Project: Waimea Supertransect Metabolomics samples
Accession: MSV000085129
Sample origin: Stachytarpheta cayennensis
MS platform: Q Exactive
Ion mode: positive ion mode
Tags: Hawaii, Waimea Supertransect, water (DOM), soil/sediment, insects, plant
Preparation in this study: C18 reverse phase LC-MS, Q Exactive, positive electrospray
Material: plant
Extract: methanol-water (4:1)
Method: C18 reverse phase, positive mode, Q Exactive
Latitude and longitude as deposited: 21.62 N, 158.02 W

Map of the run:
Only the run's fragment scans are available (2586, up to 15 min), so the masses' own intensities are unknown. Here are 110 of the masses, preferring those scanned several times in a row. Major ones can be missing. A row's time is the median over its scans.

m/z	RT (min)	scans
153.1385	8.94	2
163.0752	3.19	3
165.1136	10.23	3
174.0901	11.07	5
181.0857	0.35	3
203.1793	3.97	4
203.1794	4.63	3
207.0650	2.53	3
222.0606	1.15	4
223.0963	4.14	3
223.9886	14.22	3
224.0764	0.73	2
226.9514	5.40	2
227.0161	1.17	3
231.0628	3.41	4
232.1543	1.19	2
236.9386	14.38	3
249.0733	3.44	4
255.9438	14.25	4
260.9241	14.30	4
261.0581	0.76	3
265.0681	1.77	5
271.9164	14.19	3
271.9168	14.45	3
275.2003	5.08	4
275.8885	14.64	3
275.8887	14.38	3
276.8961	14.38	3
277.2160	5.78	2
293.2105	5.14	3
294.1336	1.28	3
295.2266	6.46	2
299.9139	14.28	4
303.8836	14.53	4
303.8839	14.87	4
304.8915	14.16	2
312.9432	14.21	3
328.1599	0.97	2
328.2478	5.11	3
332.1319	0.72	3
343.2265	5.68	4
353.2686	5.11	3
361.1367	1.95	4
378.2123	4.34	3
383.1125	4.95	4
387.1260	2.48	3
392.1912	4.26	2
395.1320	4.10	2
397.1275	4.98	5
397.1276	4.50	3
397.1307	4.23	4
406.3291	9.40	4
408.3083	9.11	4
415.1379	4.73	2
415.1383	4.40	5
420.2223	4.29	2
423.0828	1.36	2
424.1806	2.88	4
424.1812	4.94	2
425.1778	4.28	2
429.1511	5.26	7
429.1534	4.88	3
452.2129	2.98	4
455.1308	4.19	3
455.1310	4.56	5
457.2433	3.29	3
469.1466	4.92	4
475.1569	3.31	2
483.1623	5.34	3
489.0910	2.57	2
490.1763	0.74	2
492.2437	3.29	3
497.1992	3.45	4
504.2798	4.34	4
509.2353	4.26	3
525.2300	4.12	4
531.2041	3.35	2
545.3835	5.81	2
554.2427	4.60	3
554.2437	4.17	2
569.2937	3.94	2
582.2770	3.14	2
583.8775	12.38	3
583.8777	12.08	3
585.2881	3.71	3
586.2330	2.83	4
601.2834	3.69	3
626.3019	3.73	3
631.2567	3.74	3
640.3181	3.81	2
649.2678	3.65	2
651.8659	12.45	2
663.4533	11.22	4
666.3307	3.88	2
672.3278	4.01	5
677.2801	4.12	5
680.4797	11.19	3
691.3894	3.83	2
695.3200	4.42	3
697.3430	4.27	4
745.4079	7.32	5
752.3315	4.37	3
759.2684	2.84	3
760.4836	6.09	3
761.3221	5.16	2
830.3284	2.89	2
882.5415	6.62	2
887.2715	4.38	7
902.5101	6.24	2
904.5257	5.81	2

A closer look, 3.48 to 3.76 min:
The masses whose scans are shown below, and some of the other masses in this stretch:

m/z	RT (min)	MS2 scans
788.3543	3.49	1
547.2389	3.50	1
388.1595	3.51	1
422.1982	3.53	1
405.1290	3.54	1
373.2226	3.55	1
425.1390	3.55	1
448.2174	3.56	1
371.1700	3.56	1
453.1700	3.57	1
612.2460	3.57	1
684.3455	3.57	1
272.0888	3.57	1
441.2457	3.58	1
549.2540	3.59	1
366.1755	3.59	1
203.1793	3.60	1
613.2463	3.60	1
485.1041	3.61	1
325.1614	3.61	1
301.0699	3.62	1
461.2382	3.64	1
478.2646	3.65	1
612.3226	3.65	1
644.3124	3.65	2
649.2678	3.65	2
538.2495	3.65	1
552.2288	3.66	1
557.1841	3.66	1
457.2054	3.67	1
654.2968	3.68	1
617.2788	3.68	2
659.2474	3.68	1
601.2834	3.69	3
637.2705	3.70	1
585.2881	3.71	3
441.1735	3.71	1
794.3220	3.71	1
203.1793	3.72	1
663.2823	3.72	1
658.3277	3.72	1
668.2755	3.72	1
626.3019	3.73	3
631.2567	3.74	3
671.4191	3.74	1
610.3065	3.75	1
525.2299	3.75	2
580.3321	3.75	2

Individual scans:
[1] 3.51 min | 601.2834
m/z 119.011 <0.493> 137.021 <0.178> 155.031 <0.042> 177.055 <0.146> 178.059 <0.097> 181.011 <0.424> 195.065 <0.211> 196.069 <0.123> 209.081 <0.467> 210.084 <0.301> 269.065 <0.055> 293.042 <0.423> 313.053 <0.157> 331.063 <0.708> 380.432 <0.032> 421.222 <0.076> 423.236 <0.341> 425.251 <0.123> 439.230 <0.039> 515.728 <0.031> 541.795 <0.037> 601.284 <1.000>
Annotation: C27H46NaO13+; most likely C27H46O13 as [M+Na]+. No structure assigned. This scan alone may not settle the call.
Annotated peaks: 601.284: C27H46NaO13+ precursor; 439.230: C21H36NaO8+ (C6H10O5 lost); 425.251: C21H38NaO7+ (C6H8O6 lost); 423.236: C21H36NaO7+ (C6H10O6 lost); 331.063: C11H16NaO10+; 313.053: C11H14NaO9+; 269.065: C12H13O7+; 209.081: C11H13O4+; 195.065: C10H11O4+; 181.011: C6H6NaO5+; 177.055: C10H9O3+; 155.031: C5H8NaO4+; 137.021: C5H6NaO3+; 119.011: C5H4NaO2+
Structure candidates for C27H46O13 [M+Na]+, most likely first: C=CC(C)(CC=CC1(C)CCC(C(C)(C)OC2OC(CO)C(O)C(O)C2O)O1)OC1OC(CO)C(O)C(O)C1O (in silico), p=0.08; CC(=CCOC1OC(CO)C(O)C(O)C1O)CCC=C(C)C(O)CC=C(C)COC1OC(CO)C(O)C(O)C1O (in silico), p=0.04; none of these, p=0.88

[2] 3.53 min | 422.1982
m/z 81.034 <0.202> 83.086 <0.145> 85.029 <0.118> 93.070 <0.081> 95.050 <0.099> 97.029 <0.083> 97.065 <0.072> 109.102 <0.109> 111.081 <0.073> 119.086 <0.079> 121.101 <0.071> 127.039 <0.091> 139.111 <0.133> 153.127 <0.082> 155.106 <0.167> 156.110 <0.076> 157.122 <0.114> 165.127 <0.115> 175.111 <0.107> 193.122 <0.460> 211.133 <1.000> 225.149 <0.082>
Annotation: Fragments with one fitting formula: 165.127 C11H17O+, 153.127 C10H17O+, 139.111 C9H15O+, 127.039 C6H7O3+, 121.101 C9H13+, 119.086 C9H11+, 111.081 C7H11O+, 109.102 C8H13+, 97.065 C6H9O+, 97.029 C5H5O2+, 95.050 C6H7O+, 93.070 C7H9+, 83.086 C6H11+, 81.034 C5H5O+.

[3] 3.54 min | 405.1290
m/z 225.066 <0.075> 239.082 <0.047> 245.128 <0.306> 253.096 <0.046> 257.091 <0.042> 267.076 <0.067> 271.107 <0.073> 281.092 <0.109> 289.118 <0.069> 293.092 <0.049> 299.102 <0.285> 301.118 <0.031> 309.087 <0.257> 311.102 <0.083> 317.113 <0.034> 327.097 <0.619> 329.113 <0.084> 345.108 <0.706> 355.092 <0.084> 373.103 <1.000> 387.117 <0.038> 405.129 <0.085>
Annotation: C19H21N2O8+; most likely C19H20N2O8 as [M+H]+. No structure assigned.
Annotated peaks: 405.129: C19H21N2O8+ precursor; 373.103: C18H17N2O7+ (CH4O lost); 355.092: C18H15N2O6+; 345.108: C17H17N2O6+ (C2H4O2 lost); 329.113: C17H17N2O5+ (C2H4O3 lost); 327.097: C17H15N2O5+ (C2H6O3 lost); 311.102: C17H15N2O4+ (C2H6O4 lost); 309.087: C17H13N2O4+; 299.102: C16H15N2O4+ (C3H6O4 lost); 293.092: C17H13N2O3+; 289.118: C15H17N2O4+ (C4H4O4 lost); 281.092: C16H13N2O3+ (C3H8O5 lost); 271.107: C15H15N2O3+ (C4H6O5 lost); 267.076: C15H11N2O3+ (C4H10O5 lost); 245.128: C14H17N2O2+ (C5H4O6 lost); 239.082: C14H11N2O2+ (C5H10O6 lost); 225.066: C13H9N2O2+ (C6H12O6 lost)

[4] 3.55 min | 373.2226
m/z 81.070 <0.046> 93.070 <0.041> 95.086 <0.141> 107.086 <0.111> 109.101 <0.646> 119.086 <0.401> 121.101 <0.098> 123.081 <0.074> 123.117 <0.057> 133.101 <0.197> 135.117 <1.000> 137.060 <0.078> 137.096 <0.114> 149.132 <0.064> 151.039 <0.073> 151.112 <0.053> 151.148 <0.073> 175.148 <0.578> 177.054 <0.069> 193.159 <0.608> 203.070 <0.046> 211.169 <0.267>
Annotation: C19H33O7+; most likely C19H32O7 as [M+H]+. No structure assigned. Likely class: Fatty Acyls.
Annotated peaks: 211.169: C13H23O2+ (C6H10O5 lost); 203.070: C12H11O3+; 193.159: C13H21O+ (C6H12O6 lost); 177.054: C10H9O3+; 175.148: C13H19+ (C6H14O7 lost); 151.148: C11H19+; 151.112: C10H15O+; 151.039: C8H7O3+; 149.132: C11H17+; 137.096: C9H13O+; 137.060: C8H9O2+; 135.117: C10H15+; 133.101: C10H13+; 123.117: C9H15+; 123.081: C8H11O+; 121.101: C9H13+; 119.086: C9H11+; 109.101: C8H13+; 107.086: C8H11+; 95.086: C7H11+; 93.070: C7H9+; 81.070: C6H9+
Structure candidates for C19H32O7 [M+H]+, most likely first: CC1=CC(=O)CC(C)(C)C1CCC(C)OC1OC(CO)C(O)C(O)C1O, p=0.12; none of these, p=0.88

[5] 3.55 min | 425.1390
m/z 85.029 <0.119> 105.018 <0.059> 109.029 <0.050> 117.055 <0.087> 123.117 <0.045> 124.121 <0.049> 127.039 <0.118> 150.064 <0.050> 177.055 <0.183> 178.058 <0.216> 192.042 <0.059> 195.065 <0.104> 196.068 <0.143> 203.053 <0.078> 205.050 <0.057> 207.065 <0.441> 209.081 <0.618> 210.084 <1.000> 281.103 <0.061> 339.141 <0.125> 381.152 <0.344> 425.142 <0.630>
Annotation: Fragments with one fitting formula: 127.039 C6H7O3+, 117.055 C5H9O3+, 105.018 C3H5O4+, 85.029 C4H5O2+. Candidate ion formulas, none certain: C15H25N2O12+, score 0.15.

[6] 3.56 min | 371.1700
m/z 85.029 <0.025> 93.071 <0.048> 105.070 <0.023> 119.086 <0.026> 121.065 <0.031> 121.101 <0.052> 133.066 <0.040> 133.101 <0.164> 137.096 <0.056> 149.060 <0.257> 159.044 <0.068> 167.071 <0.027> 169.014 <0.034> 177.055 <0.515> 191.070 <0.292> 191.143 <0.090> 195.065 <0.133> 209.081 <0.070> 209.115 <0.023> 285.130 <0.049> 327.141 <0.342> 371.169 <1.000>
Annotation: Ion formula probably C18H27O8+. Another ion of the same compound would help confirm this.
Annotated peaks: 371.169: C18H27O8+ precursor; 209.081: C11H13O4+ (C7H14O4 lost); 195.065: C10H11O4+ (C8H16O4 lost); 191.143: C13H19O+ (C5H8O7 lost); 191.070: C11H11O3+ (C7H16O5 lost); 177.055: C10H9O3+ (C8H18O5 lost); 169.014: C7H5O5+; 167.071: C9H11O3+; 159.044: C10H7O2+; 149.060: C9H9O2+; 137.096: C9H13O+; 133.101: C10H13+; 133.066: C9H9O+; 121.101: C9H13+; 121.065: C8H9O+; 119.086: C9H11+; 105.070: C8H9+; 93.071: C7H9+; 85.029: C4H5O2+

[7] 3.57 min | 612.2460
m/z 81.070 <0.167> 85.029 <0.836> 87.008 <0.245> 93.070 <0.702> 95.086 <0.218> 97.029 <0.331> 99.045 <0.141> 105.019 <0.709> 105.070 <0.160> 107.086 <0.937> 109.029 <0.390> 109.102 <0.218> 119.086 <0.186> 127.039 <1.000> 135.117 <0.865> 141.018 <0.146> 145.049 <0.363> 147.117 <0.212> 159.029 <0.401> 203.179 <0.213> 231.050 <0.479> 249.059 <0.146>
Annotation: Fragments with one fitting formula: 159.029 C6H7O5+, 147.117 C11H15+, 135.117 C10H15+, 127.039 C6H7O3+, 119.086 C9H11+, 109.102 C8H13+, 109.029 C6H5O2+, 107.086 C8H11+, 105.070 C8H9+, 105.019 C3H5O4+, 99.045 C5H7O2+, 97.029 C5H5O2+, 95.086 C7H11+, 93.070 C7H9+, 87.008 C3H3O3+, 85.029 C4H5O2+, 81.070 C6H9+.

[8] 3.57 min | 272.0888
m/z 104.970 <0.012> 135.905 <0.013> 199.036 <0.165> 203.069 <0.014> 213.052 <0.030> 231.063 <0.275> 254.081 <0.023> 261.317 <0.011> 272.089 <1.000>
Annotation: Ion formula probably C13H15NNaO4+. Another ion of the same compound would help confirm this.
Annotated peaks: 272.089: C13H15NNaO4+ precursor; 231.063: C11H12NaO4+ (C2H3N lost); 213.052: C11H10NaO3+ (C2H5NO lost); 203.069: C10H12NaO3+ (C3H3NO lost); 199.036: C10H8NaO3+ (C3H7NO lost)

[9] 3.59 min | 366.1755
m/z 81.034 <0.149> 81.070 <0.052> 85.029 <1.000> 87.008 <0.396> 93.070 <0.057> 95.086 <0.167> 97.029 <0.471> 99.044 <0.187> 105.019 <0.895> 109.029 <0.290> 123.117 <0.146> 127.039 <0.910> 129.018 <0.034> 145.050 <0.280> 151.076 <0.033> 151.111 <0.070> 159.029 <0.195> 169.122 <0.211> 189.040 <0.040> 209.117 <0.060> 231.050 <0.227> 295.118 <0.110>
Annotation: [M+NH4]+ of C15H24O9; a weak lead is CCC=CCCOC1OC(COC(=O)CC(=O)O)C(O)C(O)C1O or something close to it.
Annotated peaks: 295.118: C15H19O6+; 209.117: C12H17O3+; 169.122: C10H17O2+ (C5H11NO7 lost); 159.029: C6H7O5+; 151.111: C10H15O+; 145.050: C6H9O4+; 127.039: C6H7O3+; 123.117: C9H15+; 109.029: C6H5O2+; 105.019: C3H5O4+; 99.044: C5H7O2+; 97.029: C5H5O2+; 95.086: C7H11+; 93.070: C7H9+; 87.008: C3H3O3+; 85.029: C4H5O2+; 81.070: C6H9+; 81.034: C5H5O+
Structure candidates for C15H24O9 [M+NH4]+, most likely first: CCC=CCCOC1OC(COC(=O)CC(=O)O)C(O)C(O)C1O, p=0.43; none of these, p=0.57

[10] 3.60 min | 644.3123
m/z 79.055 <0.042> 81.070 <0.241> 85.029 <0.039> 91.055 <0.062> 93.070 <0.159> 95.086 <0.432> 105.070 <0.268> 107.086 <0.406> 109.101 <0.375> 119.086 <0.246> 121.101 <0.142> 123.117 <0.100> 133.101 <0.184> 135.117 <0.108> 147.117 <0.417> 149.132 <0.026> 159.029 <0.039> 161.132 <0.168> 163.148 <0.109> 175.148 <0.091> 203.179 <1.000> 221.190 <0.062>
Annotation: Ion formula probably C27H50NO16+. Another ion of the same compound would help confirm this.
Annotated peaks: 221.190: C15H25O+; 203.179: C15H23+; 175.148: C13H19+; 163.148: C12H19+; 161.132: C12H17+; 147.117: C11H15+; 135.117: C10H15+; 133.101: C10H13+; 123.117: C9H15+; 121.101: C9H13+; 119.086: C9H11+; 109.101: C8H13+; 107.086: C8H11+; 105.070: C8H9+; 95.086: C7H11+; 93.070: C7H9+; 91.055: C7H7+; 81.070: C6H9+; 79.055: C6H7+

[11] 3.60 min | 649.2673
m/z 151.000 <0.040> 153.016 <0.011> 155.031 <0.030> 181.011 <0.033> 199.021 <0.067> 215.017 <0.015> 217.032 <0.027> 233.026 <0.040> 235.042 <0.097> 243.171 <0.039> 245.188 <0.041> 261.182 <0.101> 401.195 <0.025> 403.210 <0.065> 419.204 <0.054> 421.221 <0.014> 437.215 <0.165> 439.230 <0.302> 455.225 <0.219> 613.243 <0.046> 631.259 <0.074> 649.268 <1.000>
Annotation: C27H46NaO16+; most likely C27H46O16 as [M+Na]+. No structure assigned.
Annotated peaks: 649.268: C27H46NaO16+ precursor; 631.259: C27H44NaO15+ (H2O lost); 455.225: C21H36NaO9+ (C6H10O7 lost); 439.230: C21H36NaO8+; 437.215: C21H34NaO8+; 421.221: C21H34NaO7+; 419.204: C21H32NaO7+; 403.210: C21H32NaO6+; 261.182: C15H26NaO2+; 245.188: C15H26NaO+; 243.171: C15H24NaO+; 235.042: C6H12NaO8+; 233.026: C6H10NaO8+; 217.032: C6H10NaO7+; 215.017: C6H8NaO7+; 199.021: C6H8NaO6+; 181.011: C6H6NaO5+; 155.031: C5H8NaO4+; 151.000: C5H4NaO4+

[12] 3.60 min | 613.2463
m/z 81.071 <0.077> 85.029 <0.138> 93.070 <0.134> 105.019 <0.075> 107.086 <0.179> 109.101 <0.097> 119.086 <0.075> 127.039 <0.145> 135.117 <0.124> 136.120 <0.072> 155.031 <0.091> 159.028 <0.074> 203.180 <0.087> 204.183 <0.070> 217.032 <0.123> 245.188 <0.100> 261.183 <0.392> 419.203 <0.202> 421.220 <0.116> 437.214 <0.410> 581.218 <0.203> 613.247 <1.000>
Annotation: C27H42NaO14+; most likely C27H42O14 as [M+Na]+. No structure assigned.
Annotated peaks: 613.247: C27H42NaO14+ precursor; 437.214: C21H34NaO8+ (C6H8O6 lost); 421.220: C21H34NaO7+ (C6H8O7 lost); 419.203: C21H32NaO7+ (C6H10O7 lost); 261.183: C15H26NaO2+; 245.188: C15H26NaO+; 217.032: C6H10NaO7+; 203.180: C15H23+; 159.028: C6H7O5+; 155.031: C5H8NaO4+; 135.117: C10H15+; 127.039: C6H7O3+; 119.086: C9H11+; 109.101: C8H13+; 107.086: C8H11+; 105.019: C3H5O4+; 93.070: C7H9+; 85.029: C4H5O2+; 81.071: C6H9+

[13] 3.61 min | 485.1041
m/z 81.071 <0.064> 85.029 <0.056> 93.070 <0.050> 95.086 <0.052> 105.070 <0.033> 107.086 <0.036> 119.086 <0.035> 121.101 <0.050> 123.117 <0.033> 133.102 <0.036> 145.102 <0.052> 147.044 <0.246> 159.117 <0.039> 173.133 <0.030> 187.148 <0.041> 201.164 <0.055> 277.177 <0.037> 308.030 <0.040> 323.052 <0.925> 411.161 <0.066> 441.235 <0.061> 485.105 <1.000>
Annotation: Mass differences fit C6H10O5 to 323.052. Fragments with one fitting formula: 145.102 C11H13+, 121.101 C9H13+, 95.086 C7H11+, 93.070 C7H9+, 85.029 C4H5O2+. Candidate ion formulas, none certain: C19H21N2O13+, score 0.25; C28H21O6S+, score 0.22; C22H22NaO11+, score 0.17.

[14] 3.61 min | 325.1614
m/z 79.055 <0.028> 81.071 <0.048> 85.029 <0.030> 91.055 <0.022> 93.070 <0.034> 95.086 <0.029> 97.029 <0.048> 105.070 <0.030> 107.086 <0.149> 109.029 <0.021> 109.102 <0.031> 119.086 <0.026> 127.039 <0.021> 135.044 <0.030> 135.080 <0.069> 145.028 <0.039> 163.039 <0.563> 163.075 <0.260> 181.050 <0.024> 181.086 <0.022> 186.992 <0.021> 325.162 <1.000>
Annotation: Ion formula probably C15H26NaO6+. Another ion of the same compound would help confirm this.
Annotated peaks: 325.162: C15H26NaO6+ precursor; 163.075: C10H11O2+; 163.039: C9H7O3+; 145.028: C9H5O2+; 135.080: C9H11O+; 135.044: C8H7O2+; 119.086: C9H11+; 109.102: C8H13+; 107.086: C8H11+; 105.070: C8H9+; 97.029: C5H5O2+; 95.086: C7H11+; 93.070: C7H9+; 85.029: C4H5O2+; 81.071: C6H9+; 79.055: C6H7+

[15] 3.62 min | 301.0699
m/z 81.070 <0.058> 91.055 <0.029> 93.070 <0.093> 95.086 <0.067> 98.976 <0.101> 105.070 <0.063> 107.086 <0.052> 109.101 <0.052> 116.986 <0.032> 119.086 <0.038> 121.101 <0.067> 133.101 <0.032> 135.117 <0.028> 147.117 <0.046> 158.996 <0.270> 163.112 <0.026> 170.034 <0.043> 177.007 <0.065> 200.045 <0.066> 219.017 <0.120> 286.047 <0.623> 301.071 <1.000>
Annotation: Fragments with one fitting formula: 133.101 C10H13+, 119.086 C9H11+, 107.086 C8H11+, 105.070 C8H9+, 95.086 C7H11+, 93.070 C7H9+, 81.070 C6H9+.

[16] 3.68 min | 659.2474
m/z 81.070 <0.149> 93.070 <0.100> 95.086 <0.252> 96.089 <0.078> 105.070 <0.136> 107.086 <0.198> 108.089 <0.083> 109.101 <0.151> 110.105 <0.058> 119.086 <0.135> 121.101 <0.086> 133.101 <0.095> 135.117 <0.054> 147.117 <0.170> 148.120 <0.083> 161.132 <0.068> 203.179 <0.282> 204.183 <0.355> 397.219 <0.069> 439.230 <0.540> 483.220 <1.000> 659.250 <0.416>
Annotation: Fragments with one fitting formula: 161.132 C12H17+, 147.117 C11H15+, 135.117 C10H15+, 133.101 C10H13+, 121.101 C9H13+, 119.086 C9H11+, 109.101 C8H13+, 107.086 C8H11+, 105.070 C8H9+, 95.086 C7H11+, 93.070 C7H9+, 81.070 C6H9+.

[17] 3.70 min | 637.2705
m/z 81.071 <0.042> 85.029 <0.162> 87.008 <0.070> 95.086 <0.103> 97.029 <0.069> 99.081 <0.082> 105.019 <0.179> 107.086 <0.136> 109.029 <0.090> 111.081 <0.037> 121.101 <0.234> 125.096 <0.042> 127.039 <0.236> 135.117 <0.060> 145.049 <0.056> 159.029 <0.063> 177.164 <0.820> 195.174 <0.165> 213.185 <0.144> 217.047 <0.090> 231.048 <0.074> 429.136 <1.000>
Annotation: Composition C28H45O16+; not identified further. Another ion of the same compound would help confirm this.
Annotated peaks: 213.185: C13H25O2+; 195.174: C13H23O+; 177.164: C13H21+; 159.029: C6H7O5+; 145.049: C6H9O4+; 135.117: C10H15+; 127.039: C6H7O3+; 125.096: C8H13O+; 121.101: C9H13+; 109.029: C6H5O2+; 107.086: C8H11+; 105.019: C3H5O4+; 99.081: C6H11O+; 97.029: C5H5O2+; 95.086: C7H11+; 87.008: C3H3O3+; 85.029: C4H5O2+; 81.071: C6H9+

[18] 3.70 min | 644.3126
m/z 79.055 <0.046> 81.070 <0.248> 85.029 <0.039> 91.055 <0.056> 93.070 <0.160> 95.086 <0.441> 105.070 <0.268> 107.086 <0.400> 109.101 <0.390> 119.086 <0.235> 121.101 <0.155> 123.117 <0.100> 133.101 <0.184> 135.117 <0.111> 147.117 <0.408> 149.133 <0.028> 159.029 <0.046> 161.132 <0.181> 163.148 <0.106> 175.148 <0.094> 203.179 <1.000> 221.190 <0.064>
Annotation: Appears at about the same time as scan 11, and together they fit one molecule, C27H46O16, as [M+Na]+ there and [M+NH4]+ here. The ion is then C27H50NO16+.
Annotated peaks: 221.190: C15H25O+; 203.179: C15H23+; 175.148: C13H19+; 163.148: C12H19+; 161.132: C12H17+; 159.029: C6H7O5+; 147.117: C11H15+; 135.117: C10H15+; 133.101: C10H13+; 123.117: C9H15+; 121.101: C9H13+; 119.086: C9H11+; 109.101: C8H13+; 107.086: C8H11+; 105.070: C8H9+; 95.086: C7H11+; 93.070: C7H9+; 91.055: C7H7+; 81.070: C6H9+; 79.055: C6H7+

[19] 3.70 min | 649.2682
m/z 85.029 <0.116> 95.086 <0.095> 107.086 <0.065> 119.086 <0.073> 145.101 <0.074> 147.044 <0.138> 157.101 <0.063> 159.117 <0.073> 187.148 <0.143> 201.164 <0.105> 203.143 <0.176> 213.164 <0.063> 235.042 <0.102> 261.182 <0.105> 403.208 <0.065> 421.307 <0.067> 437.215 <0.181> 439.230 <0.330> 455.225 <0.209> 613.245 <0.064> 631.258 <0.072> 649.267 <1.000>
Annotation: Ion formula probably C27H46NaO16+. This scan alone may not settle the call.
Annotated peaks: 649.267: C27H46NaO16+ precursor; 631.258: C27H44NaO15+ (H2O lost); 455.225: C21H36NaO9+ (C6H10O7 lost); 439.230: C21H36NaO8+; 437.215: C21H34NaO8+; 403.208: C21H32NaO6+; 261.182: C15H26NaO2+; 235.042: C6H12NaO8+; 213.164: C16H21+; 203.143: C14H19O+; 201.164: C15H21+; 187.148: C14H19+; 159.117: C12H15+; 157.101: C12H13+; 147.044: C9H7O2+; 145.101: C11H13+; 119.086: C9H11+; 107.086: C8H11+; 95.086: C7H11+; 85.029: C4H5O2+

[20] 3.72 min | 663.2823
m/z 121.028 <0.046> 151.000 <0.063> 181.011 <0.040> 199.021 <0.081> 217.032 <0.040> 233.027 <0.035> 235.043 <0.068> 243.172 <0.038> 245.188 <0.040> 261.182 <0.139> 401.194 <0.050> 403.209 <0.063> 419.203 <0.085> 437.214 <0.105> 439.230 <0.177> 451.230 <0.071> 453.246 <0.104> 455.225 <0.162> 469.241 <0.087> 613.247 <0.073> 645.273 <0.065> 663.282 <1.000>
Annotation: Ion formula probably C28H48NaO16+. Another ion of the same compound would help confirm this.
Annotated peaks: 663.282: C28H48NaO16+ precursor; 645.273: C28H46NaO15+ (H2O lost); 469.241: C22H38NaO9+ (C6H10O7 lost); 455.225: C21H36NaO9+; 453.246: C22H38NaO8+; 451.230: C22H36NaO8+; 439.230: C21H36NaO8+; 437.214: C21H34NaO8+; 419.203: C21H32NaO7+; 403.209: C21H32NaO6+; 261.182: C15H26NaO2+; 245.188: C15H26NaO+; 243.172: C15H24NaO+; 235.043: C6H12NaO8+; 233.027: C6H10NaO8+; 217.032: C6H10NaO7+; 199.021: C6H8NaO6+; 181.011: C6H6NaO5+; 151.000: C5H4NaO4+; 121.028: C7H5O2+

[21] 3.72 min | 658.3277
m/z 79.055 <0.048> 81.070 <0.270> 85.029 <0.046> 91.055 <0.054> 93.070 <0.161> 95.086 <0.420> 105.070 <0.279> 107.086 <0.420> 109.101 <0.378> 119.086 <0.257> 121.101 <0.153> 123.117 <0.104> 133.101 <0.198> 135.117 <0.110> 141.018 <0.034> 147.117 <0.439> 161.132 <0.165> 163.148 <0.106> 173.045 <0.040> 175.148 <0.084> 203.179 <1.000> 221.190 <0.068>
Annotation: Ion formula probably C28H52NO16+.
Annotated peaks: 221.190: C15H25O+; 203.179: C15H23+; 175.148: C13H19+; 173.045: C7H9O5+; 163.148: C12H19+; 161.132: C12H17+; 147.117: C11H15+; 135.117: C10H15+; 133.101: C10H13+; 123.117: C9H15+; 121.101: C9H13+; 119.086: C9H11+; 109.101: C8H13+; 107.086: C8H11+; 105.070: C8H9+; 95.086: C7H11+; 93.070: C7H9+; 91.055: C7H7+; 85.029: C4H5O2+; 81.070: C6H9+; 79.055: C6H7+

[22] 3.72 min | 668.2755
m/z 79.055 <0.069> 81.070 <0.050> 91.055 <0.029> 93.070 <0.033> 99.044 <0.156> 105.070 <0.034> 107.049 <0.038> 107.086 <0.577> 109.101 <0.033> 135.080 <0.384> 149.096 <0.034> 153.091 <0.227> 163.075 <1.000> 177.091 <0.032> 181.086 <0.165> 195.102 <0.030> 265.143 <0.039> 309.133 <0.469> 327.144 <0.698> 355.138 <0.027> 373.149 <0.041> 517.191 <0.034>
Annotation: C28H46NO17+; most likely C28H42O17 as [M+NH4]+. No structure assigned. This scan alone may not settle the call.
Annotated peaks: 373.149: C17H25O9+; 327.144: C16H23O7+; 309.133: C16H21O6+; 181.086: C10H13O3+; 163.075: C10H11O2+; 153.091: C9H13O2+; 135.080: C9H11O+; 107.086: C8H11+; 99.044: C5H7O2+; 81.070: C6H9+; 79.055: C6H7+

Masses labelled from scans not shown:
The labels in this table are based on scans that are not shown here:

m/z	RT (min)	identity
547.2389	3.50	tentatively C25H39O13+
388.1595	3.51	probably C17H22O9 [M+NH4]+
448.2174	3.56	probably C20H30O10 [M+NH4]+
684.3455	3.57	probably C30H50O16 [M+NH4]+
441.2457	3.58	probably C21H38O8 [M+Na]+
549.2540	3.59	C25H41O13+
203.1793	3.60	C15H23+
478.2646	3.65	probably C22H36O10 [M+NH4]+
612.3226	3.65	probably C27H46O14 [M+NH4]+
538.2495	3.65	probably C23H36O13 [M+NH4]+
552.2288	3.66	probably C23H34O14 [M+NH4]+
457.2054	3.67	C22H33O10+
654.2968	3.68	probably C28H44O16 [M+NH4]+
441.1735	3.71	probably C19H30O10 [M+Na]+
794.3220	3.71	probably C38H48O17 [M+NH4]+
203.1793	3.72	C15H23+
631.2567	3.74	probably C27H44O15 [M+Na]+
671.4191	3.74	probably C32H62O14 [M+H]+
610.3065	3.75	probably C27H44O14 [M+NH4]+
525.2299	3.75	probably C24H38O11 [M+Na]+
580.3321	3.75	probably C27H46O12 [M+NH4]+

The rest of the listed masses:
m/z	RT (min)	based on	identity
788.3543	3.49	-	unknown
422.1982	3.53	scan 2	unknown
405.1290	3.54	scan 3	probably C19H20N2O8 [M+H]+
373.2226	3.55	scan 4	probably C19H32O7 [M+H]+
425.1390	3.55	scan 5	unknown
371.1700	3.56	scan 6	tentatively C18H27O8+
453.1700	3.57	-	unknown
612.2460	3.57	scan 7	unknown
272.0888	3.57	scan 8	tentatively C13H15NNaO4+
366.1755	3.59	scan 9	tentatively CCC=CCCOC1OC(COC(=O)CC(=O)O)C(O)C(O)C1O or an isomer, C15H24O9 [M+NH4]+
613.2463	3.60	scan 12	probably C27H42O14 [M+Na]+
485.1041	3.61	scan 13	unknown
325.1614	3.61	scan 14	tentatively C15H26NaO6+
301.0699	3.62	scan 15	unknown
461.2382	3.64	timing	probably [M+H]+ of the molecule that gives 478.2646 (C22H36O10)
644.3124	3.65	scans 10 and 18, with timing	probably [M+NH4]+ of the molecule that gives 649.2678 (C27H46O16)
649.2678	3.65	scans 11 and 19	probably C27H46O16 [M+Na]+
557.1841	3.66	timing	probably [M+Na]+ of the molecule that gives 552.2288 (C23H34O14)
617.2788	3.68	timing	probably [M+Na]+ of the molecule that gives 612.3226 (C27H46O14)
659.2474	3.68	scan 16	unknown
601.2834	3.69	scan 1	probably C27H46O13 [M+Na]+
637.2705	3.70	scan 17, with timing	probably [M+H]+ of the molecule that gives 654.2968 (C28H44O16)
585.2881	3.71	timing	probably [M+Na]+ of the molecule that gives 580.3321 (C27H46O12)
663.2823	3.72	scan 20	tentatively C28H48NaO16+
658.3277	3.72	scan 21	tentatively C28H52NO16+
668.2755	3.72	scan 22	probably C28H42O17 [M+NH4]+
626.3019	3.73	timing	probably [M+NH4]+ of the molecule that gives 631.2567 (C27H44O15)

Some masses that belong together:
- At 3.65 min, 2 masses probably come from one molecule, C22H36O10: 478.2646 [M+NH4]+ and 461.2382 [M+H]+.
- At 3.65 min, 2 masses probably come from one molecule, C27H46O14: 612.3226 [M+NH4]+ and 617.2788 [M+Na]+.
- At 3.65 min, 2 masses probably come from one molecule, C27H46O16: 649.2678 [M+Na]+ and 644.3124 [M+NH4]+.
- At 3.66 min, 2 masses probably come from one molecule, C23H34O14: 552.2288 [M+NH4]+ and 557.1841 [M+Na]+.
- At 3.68 min, 2 masses probably come from one molecule, C28H44O16: 654.2968 [M+NH4]+ and 637.2705 [M+H]+.
- At 3.74 min, 2 masses probably come from one molecule, C27H44O15: 631.2567 [M+Na]+ and 626.3019 [M+NH4]+.
- At 3.75 min, 2 masses probably come from one molecule, C27H46O12: 580.3321 [M+NH4]+ and 585.2881 [M+Na]+.